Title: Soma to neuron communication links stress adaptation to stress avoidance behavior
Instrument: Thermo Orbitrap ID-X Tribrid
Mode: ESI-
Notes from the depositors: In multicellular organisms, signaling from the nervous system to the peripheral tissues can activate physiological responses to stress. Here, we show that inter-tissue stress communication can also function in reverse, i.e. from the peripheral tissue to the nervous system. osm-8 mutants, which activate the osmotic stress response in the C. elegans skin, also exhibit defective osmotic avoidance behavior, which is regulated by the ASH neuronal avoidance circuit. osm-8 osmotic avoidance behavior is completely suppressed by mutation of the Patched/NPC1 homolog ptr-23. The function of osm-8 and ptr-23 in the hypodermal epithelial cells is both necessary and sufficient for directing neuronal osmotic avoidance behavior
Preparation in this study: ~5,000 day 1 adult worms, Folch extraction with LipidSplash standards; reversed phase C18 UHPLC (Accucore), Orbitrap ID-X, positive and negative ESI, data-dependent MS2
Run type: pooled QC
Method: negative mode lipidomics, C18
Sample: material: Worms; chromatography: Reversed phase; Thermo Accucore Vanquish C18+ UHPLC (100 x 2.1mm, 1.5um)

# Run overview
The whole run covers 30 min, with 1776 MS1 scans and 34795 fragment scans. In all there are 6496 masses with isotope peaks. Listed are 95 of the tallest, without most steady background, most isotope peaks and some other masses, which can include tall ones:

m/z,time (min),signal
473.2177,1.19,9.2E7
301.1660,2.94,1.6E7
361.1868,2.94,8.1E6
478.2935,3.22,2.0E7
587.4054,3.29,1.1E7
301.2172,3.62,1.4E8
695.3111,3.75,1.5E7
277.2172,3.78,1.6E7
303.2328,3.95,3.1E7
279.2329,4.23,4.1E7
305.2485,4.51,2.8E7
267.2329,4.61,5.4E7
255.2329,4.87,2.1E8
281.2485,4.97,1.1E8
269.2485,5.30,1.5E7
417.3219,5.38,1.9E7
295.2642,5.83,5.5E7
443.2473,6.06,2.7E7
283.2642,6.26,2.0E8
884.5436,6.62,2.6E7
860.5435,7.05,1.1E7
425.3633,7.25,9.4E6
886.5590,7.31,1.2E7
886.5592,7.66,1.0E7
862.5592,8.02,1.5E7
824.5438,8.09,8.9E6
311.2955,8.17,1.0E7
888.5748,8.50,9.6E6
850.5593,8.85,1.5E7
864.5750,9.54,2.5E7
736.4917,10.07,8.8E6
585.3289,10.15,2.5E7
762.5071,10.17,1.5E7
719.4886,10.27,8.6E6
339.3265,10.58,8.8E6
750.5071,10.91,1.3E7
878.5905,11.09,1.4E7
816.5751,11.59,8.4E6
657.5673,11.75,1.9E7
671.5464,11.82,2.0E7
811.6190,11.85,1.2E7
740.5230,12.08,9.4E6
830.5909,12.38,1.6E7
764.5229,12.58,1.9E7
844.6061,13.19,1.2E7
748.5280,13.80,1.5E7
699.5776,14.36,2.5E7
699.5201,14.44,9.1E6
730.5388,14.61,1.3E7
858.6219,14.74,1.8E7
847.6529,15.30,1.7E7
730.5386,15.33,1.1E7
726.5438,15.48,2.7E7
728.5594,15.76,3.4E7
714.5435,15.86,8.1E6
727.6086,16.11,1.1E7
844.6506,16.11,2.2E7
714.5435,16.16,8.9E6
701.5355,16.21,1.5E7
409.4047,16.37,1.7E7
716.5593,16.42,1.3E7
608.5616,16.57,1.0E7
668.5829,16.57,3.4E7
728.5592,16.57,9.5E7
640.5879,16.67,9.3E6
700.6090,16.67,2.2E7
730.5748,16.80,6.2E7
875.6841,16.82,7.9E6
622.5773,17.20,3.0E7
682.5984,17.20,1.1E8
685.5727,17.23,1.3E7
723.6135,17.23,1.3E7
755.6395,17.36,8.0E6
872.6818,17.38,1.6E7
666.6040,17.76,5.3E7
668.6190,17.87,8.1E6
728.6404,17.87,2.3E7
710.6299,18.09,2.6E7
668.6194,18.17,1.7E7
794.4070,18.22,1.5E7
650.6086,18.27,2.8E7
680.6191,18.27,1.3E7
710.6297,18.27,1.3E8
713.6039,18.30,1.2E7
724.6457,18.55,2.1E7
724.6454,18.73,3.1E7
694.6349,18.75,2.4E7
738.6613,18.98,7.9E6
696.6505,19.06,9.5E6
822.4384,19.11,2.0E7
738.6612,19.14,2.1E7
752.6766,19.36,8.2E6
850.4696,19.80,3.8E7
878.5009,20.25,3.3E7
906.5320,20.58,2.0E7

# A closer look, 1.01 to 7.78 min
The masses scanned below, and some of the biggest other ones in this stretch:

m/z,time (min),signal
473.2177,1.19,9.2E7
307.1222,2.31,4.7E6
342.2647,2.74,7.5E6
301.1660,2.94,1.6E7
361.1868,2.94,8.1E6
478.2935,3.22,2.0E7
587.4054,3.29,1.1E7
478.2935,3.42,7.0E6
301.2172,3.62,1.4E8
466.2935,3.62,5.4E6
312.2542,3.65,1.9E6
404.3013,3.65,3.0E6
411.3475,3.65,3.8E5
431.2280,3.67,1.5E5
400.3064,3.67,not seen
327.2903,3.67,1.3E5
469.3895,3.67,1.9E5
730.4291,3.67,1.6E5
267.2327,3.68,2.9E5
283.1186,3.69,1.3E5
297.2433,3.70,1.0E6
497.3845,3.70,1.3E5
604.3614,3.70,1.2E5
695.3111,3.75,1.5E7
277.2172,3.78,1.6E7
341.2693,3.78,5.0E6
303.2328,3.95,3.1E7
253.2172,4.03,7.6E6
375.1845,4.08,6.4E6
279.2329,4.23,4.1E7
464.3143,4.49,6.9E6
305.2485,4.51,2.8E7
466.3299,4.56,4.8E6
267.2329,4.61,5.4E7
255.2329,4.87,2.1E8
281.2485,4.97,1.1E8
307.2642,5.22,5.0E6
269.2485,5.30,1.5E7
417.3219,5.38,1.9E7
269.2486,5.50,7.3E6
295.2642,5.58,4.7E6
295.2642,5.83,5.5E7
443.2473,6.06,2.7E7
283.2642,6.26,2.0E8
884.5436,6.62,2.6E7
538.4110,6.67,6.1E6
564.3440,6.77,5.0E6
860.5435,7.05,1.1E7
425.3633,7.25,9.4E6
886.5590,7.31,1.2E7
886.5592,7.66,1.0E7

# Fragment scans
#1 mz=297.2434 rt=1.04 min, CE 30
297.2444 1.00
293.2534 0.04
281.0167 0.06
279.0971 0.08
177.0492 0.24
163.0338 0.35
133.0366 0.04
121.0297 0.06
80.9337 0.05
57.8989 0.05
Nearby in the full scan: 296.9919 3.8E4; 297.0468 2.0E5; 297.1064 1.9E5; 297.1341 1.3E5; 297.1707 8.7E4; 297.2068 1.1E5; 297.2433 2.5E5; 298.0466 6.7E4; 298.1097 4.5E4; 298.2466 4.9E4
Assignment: Best ion formula, uncertain: C18H33O3-. A better scan would help confirm this. The spectrum may be mixed.

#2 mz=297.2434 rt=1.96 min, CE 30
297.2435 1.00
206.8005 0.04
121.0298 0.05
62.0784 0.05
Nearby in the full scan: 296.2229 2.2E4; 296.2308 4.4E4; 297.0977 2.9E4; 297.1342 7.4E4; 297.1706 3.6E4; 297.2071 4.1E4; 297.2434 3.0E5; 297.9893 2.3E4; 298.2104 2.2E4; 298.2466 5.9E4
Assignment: Best ion formula, uncertain: C18H33O3-. A better scan would help confirm this.

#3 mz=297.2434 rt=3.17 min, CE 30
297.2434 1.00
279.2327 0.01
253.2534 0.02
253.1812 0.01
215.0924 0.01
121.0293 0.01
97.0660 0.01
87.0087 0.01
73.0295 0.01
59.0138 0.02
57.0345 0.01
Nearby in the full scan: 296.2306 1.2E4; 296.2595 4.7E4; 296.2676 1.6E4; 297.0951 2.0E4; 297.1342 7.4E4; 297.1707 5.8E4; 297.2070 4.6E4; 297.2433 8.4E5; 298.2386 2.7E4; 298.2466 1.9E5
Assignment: The ion is C18H33O3-. Estimated probability 0.99.

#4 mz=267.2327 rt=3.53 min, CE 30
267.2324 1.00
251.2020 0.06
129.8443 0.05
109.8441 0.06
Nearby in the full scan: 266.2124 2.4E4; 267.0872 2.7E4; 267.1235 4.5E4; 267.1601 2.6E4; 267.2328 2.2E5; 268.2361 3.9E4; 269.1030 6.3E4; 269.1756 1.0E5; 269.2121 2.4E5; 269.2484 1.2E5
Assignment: Best ion formula, uncertain: C17H31O2-.

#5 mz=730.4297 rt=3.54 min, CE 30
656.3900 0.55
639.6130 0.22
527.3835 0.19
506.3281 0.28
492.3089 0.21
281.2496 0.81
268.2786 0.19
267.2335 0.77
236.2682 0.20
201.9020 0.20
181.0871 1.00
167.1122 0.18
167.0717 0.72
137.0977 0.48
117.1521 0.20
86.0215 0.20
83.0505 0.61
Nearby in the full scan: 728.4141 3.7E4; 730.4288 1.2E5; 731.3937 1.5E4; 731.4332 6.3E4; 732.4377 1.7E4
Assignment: Best ion formula, uncertain: C37H65NO11P-. Estimated probability 0.64.

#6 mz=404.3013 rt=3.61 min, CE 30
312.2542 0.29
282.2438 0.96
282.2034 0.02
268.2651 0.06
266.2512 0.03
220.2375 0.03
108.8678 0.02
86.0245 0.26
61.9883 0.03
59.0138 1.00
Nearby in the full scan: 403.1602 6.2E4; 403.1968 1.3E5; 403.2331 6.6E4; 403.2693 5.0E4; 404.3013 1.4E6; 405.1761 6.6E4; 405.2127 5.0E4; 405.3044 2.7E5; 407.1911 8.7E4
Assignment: The ion is C21H42NO6-. Another ion of the same compound would help confirm this. Estimated probability 0.98.

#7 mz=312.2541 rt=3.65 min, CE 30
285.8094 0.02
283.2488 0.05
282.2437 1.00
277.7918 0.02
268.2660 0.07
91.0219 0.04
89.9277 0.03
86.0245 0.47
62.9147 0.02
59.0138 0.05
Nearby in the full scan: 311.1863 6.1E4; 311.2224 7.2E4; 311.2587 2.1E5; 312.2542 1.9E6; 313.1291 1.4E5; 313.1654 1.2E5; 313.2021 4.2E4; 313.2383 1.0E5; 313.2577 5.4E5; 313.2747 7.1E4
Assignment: Elutes with scan 6, which has this ion among its fragments, so it may be a piece formed before the scan. Without that clue: The ion is C18H34NO3-. Estimated probability 0.90.

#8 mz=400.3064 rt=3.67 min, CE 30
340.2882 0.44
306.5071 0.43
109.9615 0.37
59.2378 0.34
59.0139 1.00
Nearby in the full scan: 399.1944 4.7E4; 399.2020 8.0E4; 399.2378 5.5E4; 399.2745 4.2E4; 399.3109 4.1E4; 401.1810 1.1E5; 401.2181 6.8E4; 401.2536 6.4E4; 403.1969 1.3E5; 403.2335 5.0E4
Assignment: The ion is C22H42NO5-.

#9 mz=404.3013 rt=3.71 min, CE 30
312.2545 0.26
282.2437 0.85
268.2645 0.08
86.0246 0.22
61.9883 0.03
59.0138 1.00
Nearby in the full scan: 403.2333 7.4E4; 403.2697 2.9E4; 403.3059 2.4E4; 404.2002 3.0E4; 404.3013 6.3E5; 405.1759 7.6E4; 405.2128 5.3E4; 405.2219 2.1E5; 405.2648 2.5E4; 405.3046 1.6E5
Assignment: The ion is C21H42NO6-. Another ion of the same compound would help confirm this. Estimated probability 0.98.

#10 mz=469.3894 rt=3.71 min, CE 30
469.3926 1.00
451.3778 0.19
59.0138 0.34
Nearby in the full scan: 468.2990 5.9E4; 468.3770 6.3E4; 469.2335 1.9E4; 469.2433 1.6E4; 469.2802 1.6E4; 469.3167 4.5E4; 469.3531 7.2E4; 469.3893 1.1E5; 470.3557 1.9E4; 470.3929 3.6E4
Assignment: The ion is C28H53O5-. Estimated probability 0.96.

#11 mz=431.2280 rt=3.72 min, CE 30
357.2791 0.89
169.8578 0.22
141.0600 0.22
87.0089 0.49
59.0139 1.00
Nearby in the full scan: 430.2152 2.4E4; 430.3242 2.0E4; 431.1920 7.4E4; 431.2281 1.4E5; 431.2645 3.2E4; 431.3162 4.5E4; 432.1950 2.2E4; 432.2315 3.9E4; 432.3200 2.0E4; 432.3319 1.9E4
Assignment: The ion is C21H35O9-. A better scan would help confirm this. Estimated probability 0.94. The spectrum may be mixed.

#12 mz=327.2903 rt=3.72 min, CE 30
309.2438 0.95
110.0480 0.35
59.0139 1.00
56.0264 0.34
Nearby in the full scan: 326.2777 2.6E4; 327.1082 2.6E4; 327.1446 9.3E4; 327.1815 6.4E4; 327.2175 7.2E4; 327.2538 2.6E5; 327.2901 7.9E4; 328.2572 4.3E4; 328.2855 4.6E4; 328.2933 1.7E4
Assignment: Best ion formula, uncertain: C20H39O3-. Estimated probability 0.52. The spectrum may be mixed.

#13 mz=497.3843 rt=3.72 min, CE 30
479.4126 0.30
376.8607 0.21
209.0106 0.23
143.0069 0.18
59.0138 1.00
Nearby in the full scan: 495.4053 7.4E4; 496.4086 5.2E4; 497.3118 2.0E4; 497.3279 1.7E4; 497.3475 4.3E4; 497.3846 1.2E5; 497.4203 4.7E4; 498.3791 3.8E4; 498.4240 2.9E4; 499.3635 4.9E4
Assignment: Best ion formula, uncertain: C29H53O6-. Another ion of the same compound would help confirm this. Estimated probability 0.80. The spectrum may be mixed.

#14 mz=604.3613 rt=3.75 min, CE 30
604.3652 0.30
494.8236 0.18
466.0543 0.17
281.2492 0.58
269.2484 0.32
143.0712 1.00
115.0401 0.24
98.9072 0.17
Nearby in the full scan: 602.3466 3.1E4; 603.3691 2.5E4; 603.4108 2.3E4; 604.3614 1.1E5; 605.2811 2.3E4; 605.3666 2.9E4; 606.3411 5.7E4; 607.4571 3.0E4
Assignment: Precursor ion composition C30H55NO9P-; no structure assigned.

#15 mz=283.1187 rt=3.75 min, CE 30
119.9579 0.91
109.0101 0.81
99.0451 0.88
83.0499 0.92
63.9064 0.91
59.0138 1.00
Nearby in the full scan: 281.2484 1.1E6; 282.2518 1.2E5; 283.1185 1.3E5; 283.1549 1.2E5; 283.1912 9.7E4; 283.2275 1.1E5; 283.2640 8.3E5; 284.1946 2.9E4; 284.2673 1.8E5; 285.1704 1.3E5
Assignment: Best ion formula, uncertain: C14H19O6-. A better scan would help confirm this. Estimated probability 0.90. The spectrum may be mixed.

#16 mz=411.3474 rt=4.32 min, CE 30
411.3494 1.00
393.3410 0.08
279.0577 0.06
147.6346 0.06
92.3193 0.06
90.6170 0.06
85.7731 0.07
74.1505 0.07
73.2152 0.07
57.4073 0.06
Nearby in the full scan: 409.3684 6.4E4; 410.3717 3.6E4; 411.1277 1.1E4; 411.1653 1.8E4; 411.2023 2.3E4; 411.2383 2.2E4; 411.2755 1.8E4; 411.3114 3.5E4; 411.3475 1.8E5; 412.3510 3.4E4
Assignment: The ion is C25H47O4-. A better scan would help confirm this.

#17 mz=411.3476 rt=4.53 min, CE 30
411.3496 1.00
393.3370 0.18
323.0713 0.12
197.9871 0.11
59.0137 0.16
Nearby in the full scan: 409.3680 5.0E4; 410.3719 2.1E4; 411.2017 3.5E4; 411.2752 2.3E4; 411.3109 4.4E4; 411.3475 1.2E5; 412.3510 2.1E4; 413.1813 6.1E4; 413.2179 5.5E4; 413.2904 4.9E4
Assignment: The ion is C25H47O4-. Estimated probability 0.97. Likely class: Fatty Acyls.

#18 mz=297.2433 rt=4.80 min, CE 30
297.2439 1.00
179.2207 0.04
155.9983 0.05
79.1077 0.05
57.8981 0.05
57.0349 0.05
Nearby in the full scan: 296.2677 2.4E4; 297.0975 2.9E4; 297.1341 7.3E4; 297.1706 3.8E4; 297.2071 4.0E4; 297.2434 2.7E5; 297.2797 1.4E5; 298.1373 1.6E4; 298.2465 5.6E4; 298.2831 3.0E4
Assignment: Best ion formula, uncertain: C18H33O3-. The spectrum may be mixed.

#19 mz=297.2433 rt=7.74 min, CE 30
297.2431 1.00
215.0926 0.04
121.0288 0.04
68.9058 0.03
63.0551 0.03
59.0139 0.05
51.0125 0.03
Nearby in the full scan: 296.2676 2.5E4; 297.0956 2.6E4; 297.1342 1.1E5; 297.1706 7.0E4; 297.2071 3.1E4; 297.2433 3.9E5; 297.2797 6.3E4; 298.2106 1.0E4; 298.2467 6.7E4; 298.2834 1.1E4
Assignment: The ion is C18H33O3-. A better scan would help confirm this.

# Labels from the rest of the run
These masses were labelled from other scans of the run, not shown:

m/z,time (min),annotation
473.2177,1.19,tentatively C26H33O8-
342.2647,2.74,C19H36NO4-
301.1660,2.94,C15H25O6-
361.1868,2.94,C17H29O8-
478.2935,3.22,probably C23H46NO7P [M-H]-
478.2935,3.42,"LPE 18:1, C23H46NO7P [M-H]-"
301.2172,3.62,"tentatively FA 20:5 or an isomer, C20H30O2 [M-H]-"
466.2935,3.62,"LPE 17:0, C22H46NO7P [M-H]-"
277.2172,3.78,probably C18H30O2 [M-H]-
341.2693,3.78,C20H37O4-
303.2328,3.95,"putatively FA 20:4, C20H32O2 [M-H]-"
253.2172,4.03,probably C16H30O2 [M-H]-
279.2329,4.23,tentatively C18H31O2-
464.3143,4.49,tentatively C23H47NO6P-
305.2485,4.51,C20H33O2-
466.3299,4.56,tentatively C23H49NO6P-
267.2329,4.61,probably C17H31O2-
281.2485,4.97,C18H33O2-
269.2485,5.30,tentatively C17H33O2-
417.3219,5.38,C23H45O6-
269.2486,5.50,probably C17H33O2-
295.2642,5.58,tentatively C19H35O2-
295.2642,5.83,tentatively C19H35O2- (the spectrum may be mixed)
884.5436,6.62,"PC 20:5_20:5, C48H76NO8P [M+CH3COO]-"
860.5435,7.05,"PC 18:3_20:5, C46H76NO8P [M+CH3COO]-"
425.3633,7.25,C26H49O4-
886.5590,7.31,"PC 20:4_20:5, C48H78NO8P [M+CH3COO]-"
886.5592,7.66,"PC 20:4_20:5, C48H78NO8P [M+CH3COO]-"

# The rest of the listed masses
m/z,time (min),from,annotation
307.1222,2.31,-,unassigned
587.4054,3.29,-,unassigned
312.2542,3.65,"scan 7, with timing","C18H34NO3-, probably an in-source fragment of the molecule that gives 404.3013 (C21H42NO6-)"
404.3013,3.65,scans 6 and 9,probably C21H42NO6-
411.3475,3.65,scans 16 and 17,probably C25H47O4-
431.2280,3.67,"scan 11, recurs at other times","probably C21H35O9- (the spectrum may be mixed) (perhaps background, or a peak's tail)"
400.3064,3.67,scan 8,"probably C22H42NO5- (not in the survey scan, so doubtful)"
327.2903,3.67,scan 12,tentatively C20H39O3- (the spectrum may be mixed)
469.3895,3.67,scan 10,C28H53O5-
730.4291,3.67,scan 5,tentatively C37H65NO11P-
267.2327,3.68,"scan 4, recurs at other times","tentatively C17H31O2- (perhaps background, or a peak's tail)"
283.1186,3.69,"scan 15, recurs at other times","tentatively C14H19O6- (the spectrum may be mixed) (perhaps background, or a peak's tail)"
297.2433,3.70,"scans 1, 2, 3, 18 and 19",tentatively C18H33O3- (the spectrum may be mixed)
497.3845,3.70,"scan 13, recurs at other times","tentatively C29H53O6- (the spectrum may be mixed) (perhaps background, or a peak's tail)"
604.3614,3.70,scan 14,C30H55NO9P-
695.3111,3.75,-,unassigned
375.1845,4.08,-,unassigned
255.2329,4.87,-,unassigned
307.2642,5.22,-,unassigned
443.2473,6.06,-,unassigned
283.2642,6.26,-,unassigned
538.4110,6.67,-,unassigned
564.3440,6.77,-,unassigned